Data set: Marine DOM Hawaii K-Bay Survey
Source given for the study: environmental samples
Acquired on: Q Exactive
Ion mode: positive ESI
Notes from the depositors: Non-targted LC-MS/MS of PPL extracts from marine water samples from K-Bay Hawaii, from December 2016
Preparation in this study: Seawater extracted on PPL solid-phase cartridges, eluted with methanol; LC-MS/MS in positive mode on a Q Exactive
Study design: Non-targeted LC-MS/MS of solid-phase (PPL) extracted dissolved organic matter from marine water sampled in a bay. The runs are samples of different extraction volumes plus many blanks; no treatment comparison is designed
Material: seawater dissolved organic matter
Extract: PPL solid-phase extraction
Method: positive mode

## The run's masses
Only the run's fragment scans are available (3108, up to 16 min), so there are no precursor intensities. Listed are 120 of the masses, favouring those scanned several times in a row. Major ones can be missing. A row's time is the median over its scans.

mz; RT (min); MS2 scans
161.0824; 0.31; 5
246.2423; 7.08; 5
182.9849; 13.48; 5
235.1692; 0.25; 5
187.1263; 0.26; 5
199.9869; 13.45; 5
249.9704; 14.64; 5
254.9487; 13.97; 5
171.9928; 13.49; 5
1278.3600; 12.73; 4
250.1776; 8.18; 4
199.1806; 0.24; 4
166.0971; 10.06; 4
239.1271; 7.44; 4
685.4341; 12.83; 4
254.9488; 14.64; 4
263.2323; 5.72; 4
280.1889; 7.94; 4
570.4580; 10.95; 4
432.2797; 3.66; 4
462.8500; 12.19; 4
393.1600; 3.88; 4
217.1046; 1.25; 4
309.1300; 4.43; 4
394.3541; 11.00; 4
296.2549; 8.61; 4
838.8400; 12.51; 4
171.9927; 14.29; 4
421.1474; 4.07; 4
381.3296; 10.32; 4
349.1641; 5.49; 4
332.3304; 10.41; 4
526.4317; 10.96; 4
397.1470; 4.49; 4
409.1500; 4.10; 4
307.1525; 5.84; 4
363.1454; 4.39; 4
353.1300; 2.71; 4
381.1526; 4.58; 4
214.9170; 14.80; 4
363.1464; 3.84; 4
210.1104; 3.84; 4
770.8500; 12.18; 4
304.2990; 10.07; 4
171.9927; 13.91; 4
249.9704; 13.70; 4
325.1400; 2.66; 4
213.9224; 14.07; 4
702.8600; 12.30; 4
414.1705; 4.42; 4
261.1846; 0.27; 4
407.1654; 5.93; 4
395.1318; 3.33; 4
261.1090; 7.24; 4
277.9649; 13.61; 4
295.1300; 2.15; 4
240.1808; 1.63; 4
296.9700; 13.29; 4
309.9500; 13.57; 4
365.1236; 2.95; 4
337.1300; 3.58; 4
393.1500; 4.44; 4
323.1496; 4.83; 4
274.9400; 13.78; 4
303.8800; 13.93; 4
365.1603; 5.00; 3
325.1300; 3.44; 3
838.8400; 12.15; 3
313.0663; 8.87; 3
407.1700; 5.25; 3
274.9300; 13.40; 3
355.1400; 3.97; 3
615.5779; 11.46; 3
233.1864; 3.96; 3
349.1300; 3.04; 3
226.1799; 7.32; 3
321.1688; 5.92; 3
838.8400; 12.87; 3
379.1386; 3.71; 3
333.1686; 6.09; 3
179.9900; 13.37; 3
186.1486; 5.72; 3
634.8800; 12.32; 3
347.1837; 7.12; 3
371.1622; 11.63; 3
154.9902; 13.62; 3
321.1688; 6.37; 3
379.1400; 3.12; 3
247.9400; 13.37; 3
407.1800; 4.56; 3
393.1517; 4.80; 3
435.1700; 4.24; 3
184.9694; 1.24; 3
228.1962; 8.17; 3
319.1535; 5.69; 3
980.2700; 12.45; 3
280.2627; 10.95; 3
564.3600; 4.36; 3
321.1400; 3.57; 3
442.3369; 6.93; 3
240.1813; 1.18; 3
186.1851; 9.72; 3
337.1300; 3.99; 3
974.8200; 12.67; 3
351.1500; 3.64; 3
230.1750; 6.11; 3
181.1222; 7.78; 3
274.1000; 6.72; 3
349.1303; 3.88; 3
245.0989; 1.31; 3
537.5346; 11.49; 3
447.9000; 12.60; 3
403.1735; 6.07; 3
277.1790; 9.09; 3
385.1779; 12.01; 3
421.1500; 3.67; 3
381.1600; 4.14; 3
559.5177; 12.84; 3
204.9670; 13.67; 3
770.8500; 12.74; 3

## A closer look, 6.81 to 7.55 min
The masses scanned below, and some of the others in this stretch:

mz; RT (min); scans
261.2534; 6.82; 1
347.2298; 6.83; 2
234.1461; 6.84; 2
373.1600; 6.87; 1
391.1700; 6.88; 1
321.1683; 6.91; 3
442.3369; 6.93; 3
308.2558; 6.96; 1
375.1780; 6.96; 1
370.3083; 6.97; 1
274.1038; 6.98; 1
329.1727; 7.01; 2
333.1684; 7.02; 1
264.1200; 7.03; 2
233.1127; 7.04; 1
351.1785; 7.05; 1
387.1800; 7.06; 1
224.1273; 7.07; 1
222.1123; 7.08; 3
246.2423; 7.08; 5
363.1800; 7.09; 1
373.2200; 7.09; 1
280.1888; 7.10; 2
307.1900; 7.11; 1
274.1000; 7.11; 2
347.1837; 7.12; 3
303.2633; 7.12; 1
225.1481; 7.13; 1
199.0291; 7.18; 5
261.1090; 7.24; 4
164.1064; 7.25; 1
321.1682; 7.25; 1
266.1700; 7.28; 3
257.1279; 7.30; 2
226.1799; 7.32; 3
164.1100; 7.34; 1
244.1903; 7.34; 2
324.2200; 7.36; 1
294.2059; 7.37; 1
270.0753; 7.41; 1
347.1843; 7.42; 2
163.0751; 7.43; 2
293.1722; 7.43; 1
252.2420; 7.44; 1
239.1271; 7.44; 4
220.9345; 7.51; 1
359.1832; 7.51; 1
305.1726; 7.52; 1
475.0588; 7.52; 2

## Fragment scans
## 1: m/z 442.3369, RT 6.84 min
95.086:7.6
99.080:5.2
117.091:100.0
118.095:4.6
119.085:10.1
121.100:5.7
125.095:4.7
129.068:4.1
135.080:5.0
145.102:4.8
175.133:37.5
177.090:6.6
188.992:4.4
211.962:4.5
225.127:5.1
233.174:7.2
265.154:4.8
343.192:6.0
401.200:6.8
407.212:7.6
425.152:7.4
Likely PPG (7), CC(O)COC(C)COC(C)COC(C)COC(C)COC(C)COC(C)CO (C21H44O8, [M+NH4]+). Class: Organooxygen compounds.
Ranked candidates for C21H44O8 [M+NH4]+: PPG (7), CC(O)COC(C)COC(C)COC(C)COC(C)COC(C)COC(C)CO 80% | other 20%
Annotated peaks: 95.086 C7H11+ | 99.080 C6H11O+ | 117.091 C6H13O2+ | 119.085 C9H11+ | 121.100 C9H13+ | 135.080 C9H11O+ | 145.102 C11H13+ | 175.133 C9H19O3+ | 177.090 C11H13O2+ | 233.174 C12H25O4+

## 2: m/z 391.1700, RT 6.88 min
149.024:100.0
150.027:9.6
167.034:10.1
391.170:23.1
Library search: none. Tentative formulas, best first: C16H27N2O9+ 0.39.

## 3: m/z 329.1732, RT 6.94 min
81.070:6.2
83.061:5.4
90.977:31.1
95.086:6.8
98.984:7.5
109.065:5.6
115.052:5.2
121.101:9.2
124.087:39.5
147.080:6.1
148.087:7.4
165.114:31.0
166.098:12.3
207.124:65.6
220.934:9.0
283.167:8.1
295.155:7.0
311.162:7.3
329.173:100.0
Ion formula probably C20H25O4+. A better scan would help confirm this.

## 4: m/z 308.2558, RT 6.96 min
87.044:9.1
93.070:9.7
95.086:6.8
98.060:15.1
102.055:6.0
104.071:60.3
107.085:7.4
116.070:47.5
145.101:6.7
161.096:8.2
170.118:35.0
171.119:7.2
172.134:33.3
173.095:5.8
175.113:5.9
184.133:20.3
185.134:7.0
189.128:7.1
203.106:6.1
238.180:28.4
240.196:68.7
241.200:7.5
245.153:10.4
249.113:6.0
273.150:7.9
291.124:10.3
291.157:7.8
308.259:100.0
Ion formula probably C19H34NO2+.
Annotated peaks: 87.044 C4H7O2+ | 93.070 C7H9+ | 95.086 C7H11+ | 98.060 C5H8NO+ | 102.055 C4H8NO2+ | 104.071 C4H10NO2+ | 107.085 C8H11+ | 116.070 C5H10NO2+ loss of C14H24 | 145.101 C11H13+ | 161.096 C11H13O+ | 170.118 C9H16NO2+ loss of C10H18 | 172.134 C9H18NO2+ loss of C10H16 | 184.133 C10H18NO2+ loss of C9H16 | 238.180 C14H24NO2+ loss of C5H10 | 240.196 C14H26NO2+ loss of C5H8 | 308.259 C19H34NO2+ (precursor)

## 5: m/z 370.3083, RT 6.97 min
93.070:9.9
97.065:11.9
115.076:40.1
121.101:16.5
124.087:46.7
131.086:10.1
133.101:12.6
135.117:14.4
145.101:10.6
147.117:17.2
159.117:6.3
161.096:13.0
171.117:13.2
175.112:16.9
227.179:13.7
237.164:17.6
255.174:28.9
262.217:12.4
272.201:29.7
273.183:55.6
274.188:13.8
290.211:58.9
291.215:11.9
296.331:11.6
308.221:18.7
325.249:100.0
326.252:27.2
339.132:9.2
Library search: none. No confident formula. Low-mass fragments fit 171.117 C13H15+, 159.117 C12H15+, 147.117 C11H15+, 145.101 C11H13+, 135.117 C10H15+, 133.101 C10H13+, 131.086 C10H11+, 121.101 C9H13+, 93.070 C7H9+.

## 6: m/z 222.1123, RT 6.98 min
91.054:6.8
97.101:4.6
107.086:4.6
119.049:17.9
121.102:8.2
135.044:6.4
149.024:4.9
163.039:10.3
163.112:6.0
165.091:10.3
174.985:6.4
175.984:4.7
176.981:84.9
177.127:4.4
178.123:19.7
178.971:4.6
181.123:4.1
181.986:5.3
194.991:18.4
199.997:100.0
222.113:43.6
Ion formula probably C12H16NO3+. A better scan would help confirm this. Some main peaks are unassigned, so the spectrum may be mixed.

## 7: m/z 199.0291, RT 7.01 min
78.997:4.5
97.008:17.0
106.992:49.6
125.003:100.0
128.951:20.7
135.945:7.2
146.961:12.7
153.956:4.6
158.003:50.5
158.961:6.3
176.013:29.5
Reads as inorganic or metal-containing ion. A better scan would help confirm this.

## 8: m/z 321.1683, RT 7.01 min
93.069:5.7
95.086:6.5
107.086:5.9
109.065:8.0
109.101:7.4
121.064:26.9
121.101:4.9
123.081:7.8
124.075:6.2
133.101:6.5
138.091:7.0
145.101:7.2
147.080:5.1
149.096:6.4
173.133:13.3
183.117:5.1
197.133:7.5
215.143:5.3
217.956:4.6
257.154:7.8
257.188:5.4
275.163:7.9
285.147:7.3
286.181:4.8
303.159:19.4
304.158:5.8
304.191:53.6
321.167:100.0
Ion formula probably C18H25O5+. A better scan would help confirm this.
Annotated peaks: 93.069 C7H9+ | 95.086 C7H11+ | 107.086 C8H11+ | 109.065 C7H9O+ | 109.101 C8H13+ | 121.064 C8H9O+ | 121.101 C9H13+ | 123.081 C8H11O+ loss of C10H14O4 | 133.101 C10H13+ loss of C8H12O5 | 145.101 C11H13+ loss of C7H12O5 | 147.080 C10H11O+ loss of C8H14O4 | 149.096 C10H13O+ loss of C8H12O4 | 173.133 C13H17+ loss of C5H8O5 | 183.117 C14H15+ loss of C4H10O5 | 197.133 C15H17+ loss of C3H8O5 | 215.143 C15H19O+ loss of C3H6O4 | 257.154 C17H21O2+ loss of CH2O2 + H2O | 275.163 C17H23O3+ loss of CH2O2 | 285.147 C18H21O3+ loss of 2 H2O | 303.159 C18H23O4+ loss of H2O | 321.167 C18H25O5+ (precursor)

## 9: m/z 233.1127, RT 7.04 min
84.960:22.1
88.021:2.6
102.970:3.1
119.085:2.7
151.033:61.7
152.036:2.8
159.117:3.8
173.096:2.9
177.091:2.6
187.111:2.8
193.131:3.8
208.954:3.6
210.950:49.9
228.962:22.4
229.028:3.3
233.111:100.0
Likely formula C13H16N2S ([M+H]+, ion C13H17N2S+).

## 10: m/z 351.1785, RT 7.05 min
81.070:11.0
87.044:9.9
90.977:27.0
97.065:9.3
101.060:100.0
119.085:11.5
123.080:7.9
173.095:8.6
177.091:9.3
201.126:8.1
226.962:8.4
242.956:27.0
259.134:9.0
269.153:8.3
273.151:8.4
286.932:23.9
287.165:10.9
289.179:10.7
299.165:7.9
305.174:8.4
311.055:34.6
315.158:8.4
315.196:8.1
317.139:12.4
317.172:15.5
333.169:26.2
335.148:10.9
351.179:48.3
Ion formula probably C19H27O6+. A better scan would help confirm this.
Annotated peaks: 81.070 C6H9+ | 87.044 C4H7O2+ | 97.065 C6H9O+ | 101.060 C5H9O2+ | 119.085 C9H11+ | 123.080 C8H11O+ | 173.095 C12H13O+ loss of C7H14O5 | 177.091 C11H13O2+ loss of C8H14O4 | 201.126 C14H17O+ loss of C5H10O5 | 259.134 C16H19O3+ loss of C3H8O3 | 269.153 C18H21O2+ | 287.165 C18H23O3+ loss of CH2O2 + H2O | 289.179 C18H25O3+ loss of CH2O3 | 305.174 C18H25O4+ loss of CH2O2 | 315.158 C19H23O4+ loss of 2 H2O | 317.139 C18H21O5+ | 333.169 C19H25O5+ loss of H2O | 335.148 C18H23O6+ loss of CH4 | 351.179 C19H27O6+ (precursor)

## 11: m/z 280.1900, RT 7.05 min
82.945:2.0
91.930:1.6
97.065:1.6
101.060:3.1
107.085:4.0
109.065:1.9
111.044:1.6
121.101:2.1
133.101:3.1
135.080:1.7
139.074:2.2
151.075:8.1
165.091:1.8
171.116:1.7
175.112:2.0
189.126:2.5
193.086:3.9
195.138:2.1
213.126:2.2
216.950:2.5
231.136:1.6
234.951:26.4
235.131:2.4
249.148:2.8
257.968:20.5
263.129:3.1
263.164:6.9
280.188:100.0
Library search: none. No confident formula. Neutral losses: NH3 to 263.164, CH5N to 249.148. Low-mass fragments fit 133.101 C10H13+, 121.101 C9H13+, 107.085 C8H11+.

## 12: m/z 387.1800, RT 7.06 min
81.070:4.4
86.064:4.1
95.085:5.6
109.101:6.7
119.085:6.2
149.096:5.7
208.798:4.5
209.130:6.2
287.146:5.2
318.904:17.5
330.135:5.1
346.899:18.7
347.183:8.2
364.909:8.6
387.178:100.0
Ion formula probably C20H28NaO6+. A better scan would help confirm this.

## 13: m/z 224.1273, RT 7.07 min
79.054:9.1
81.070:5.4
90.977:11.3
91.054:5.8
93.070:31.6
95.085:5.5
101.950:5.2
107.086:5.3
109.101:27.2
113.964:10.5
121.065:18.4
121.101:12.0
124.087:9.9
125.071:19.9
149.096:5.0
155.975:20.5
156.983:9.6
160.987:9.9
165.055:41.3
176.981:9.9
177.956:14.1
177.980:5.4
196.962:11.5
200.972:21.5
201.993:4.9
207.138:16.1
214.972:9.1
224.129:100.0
Ion formula probably C12H18NO3+.

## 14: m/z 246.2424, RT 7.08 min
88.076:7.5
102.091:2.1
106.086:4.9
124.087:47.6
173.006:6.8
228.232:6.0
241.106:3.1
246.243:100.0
Ion formula C14H32NO2+; adduct and structure open.

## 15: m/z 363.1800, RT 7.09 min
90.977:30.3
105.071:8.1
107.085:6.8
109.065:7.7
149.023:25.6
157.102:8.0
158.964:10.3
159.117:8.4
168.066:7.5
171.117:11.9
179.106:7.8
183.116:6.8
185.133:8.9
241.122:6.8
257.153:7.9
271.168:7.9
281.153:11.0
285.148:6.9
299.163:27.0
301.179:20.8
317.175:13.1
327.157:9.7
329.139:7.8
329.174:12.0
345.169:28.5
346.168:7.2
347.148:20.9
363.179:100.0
Likely formula C20H26O6 ([M+H]+, ion C20H27O6+).
Annotated peaks: 105.071 C8H9+ | 107.085 C8H11+ | 109.065 C7H9O+ | 149.023 C8H5O3+ | 157.102 C12H13+ | 159.117 C12H15+ | 171.117 C13H15+ loss of C7H12O6 | 179.106 C11H15O2+ loss of C9H12O4 | 183.116 C14H15+ loss of C6H12O6 | 185.133 C14H17+ loss of C6H10O6 | 241.122 C16H17O2+ loss of C4H10O4 | 257.153 C17H21O2+ loss of C3H6O4 | 271.168 C18H23O2+ loss of C2H4O4 | 281.153 C19H21O2+ | 285.148 C18H21O3+ loss of C2H6O3 | 299.163 C19H23O3+ loss of CH2O2 + H2O | 301.179 C19H25O3+ loss of CH2O3 | 317.175 C19H25O4+ loss of CH2O2 | 327.157 C20H23O4+ loss of 2 H2O | 329.139 C19H21O5+ | 345.169 C20H25O5+ loss of H2O | 347.148 C19H23O6+ loss of CH4 | 363.179 C20H27O6+ (precursor)

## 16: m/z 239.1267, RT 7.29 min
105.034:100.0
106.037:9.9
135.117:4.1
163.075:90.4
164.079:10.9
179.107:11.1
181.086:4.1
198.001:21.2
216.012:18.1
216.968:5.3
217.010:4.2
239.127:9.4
Likely formula C13H18O4 ([M+H]+, ion C13H19O4+).
Ranked candidates for C13H18O4 [M+H]+: 1-(2-hydroxypropoxy)propan-2-yl benzoate, CC(O)COCC(C)OC(=O)c1ccccc1 19% | 1-(1-hydroxypropan-2-yloxy)propan-2-yl benzoate, CC(CO)OCC(C)OC(=O)c1ccccc1 9% | 2-(2-hydroxypropoxy)propyl benzoate, CC(O)COC(C)COC(=O)c1ccccc1 8% | 3-(3-hydroxypropoxy)propyl benzoate, O=C(OCCCOCCCO)c1ccccc1 6% | 2-(1-hydroxypropan-2-yloxy)propyl benzoate, CC(CO)OC(C)COC(=O)c1ccccc1 4% | other 54%
Annotated peaks: 105.034 C7H5O+ loss of C6H14O3 | 135.117 C10H15+ loss of C3H4O4 | 163.075 C10H11O2+ loss of C3H8O2 | 179.107 C11H15O2+ loss of C2H4O2 | 181.086 C10H13O3+ loss of C3H6O | 239.127 C13H19O4+ (precursor)

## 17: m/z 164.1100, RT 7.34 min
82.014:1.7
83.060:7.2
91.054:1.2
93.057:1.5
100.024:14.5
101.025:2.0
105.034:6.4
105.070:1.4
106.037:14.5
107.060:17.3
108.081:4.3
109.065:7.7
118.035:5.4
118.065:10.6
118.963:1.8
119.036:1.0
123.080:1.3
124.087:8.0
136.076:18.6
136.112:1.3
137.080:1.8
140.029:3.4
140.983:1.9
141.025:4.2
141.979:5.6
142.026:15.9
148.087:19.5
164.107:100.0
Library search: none. No confident formula.

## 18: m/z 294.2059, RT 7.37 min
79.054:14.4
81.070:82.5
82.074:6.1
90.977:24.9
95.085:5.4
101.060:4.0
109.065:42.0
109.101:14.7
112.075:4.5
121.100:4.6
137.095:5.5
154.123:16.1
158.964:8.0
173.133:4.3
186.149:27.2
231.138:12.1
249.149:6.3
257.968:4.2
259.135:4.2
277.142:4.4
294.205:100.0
Ion formula C17H28NO3+; adduct and structure open.
Annotated peaks: 79.054 C6H7+ | 81.070 C6H9+ | 95.085 C7H11+ loss of C10H17NO3 | 101.060 C5H9O2+ loss of C12H19NO | 109.065 C7H9O+ loss of C10H19NO2 | 109.101 C8H13+ loss of C9H15NO3 | 112.075 C6H10NO+ loss of C11H18O2 | 121.100 C9H13+ loss of C8H15NO3 | 137.095 C9H13O+ loss of C8H15NO2 | 154.123 C9H16NO+ loss of C8H12O2 | 173.133 C13H17+ loss of C4H11NO3 | 186.149 C10H20NO2+ loss of C7H8O | 231.138 C15H19O2+ | 249.149 C15H21O3+ loss of C2H7N | 294.205 C17H28NO3+ (precursor)

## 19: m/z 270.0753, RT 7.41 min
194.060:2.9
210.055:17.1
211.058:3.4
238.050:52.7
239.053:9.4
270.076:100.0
Likely formula C15H11NO4 ([M+H]+, ion C15H12NO4+).
Ranked candidates for C15H11NO4 [M+H]+: COC(=O)c1cccc2oc(-c3ccccc3O)nc12 22% | Mycemycin A, COC(=O)c1cccc2c1NC(=O)c1ccccc1O2 3% | other 75%
Annotated peaks: 194.060 C13H8NO+ loss of C2H4O3 | 210.055 C13H8NO2+ loss of C2H4O2 | 238.050 C14H8NO3+ loss of CH4O | 270.076 C15H12NO4+ (precursor)

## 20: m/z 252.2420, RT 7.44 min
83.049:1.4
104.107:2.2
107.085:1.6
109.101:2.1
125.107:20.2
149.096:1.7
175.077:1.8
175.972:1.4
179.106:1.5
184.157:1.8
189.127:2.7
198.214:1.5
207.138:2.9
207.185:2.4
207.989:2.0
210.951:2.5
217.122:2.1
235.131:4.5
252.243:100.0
Likely formula C15H29N3 ([M+H]+, ion C15H30N3+). A better scan would help confirm this.
Ranked candidates for C15H29N3 [M+H]+: 2,3-dicyclohexyl-1,1-dimethylguanidine, CN(C)C(=NC1CCCCC1)NC1CCCCC1 22% | other 78%
Annotated peaks: 107.085 C8H11+ loss of C7H19N3 | 109.101 C8H13+ loss of C7H17N3 | 125.107 C7H13N2+ loss of C8H17N | 207.185 C13H23N2+ loss of C2H7N | 252.243 C15H30N3+ (precursor)

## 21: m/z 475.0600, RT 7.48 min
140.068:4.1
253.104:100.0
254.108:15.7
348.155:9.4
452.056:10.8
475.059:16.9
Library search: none. Tentative formulas, best first: C19H20N2NaO7S2+ 0.14.

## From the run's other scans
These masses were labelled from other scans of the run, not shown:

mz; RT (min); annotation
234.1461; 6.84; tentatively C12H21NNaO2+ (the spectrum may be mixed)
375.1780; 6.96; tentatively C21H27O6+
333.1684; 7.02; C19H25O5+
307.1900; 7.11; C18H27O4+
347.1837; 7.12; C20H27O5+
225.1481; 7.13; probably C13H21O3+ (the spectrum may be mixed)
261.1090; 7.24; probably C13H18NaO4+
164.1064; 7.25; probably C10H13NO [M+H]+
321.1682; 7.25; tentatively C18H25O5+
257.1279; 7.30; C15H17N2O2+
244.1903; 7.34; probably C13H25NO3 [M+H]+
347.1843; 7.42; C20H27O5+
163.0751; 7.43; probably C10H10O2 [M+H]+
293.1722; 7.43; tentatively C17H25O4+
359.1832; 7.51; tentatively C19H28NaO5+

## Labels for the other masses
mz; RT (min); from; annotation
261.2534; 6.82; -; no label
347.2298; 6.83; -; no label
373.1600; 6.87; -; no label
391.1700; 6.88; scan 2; no label
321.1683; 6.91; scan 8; tentatively C18H25O5+
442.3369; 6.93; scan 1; likely PPG (7), C21H44O8 [M+NH4]+, usually a lab contaminant
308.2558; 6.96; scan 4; tentatively C19H34NO2+
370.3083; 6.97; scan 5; no label
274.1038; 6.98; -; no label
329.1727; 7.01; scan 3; tentatively C20H25O4+
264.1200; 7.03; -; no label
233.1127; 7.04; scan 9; probably C13H16N2S [M+H]+
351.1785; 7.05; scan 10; tentatively C19H27O6+
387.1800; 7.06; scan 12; tentatively C20H28NaO6+
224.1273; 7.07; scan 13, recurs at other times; tentatively C12H18NO3+ (perhaps background, or a peak's tail)
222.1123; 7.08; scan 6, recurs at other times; tentatively C12H16NO3+ (the spectrum may be mixed) (perhaps background, or a peak's tail)
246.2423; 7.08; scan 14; probably C14H32NO2+
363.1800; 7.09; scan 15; probably C20H26O6 [M+H]+
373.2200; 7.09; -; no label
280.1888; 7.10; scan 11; no label
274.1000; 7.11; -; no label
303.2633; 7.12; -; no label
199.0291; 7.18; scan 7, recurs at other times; probably an inorganic or metal-containing ion (perhaps background, or a peak's tail)
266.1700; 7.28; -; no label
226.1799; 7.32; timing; probably [M+H-H2O]+ of the molecule that gives 244.1903 (C13H25NO3)
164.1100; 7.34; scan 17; no label
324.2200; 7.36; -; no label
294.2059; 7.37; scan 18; C17H28NO3+
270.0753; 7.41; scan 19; probably C15H11NO4 [M+H]+
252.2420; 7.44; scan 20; probably C15H29N3 [M+H]+
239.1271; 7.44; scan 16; probably C13H18O4 [M+H]+
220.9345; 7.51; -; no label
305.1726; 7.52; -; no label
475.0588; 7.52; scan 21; no label

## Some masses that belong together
- At 7.34 min, 2 masses probably come from one molecule, C13H25NO3: 244.1903 [M+H]+ and 226.1799 [M+H-H2O]+.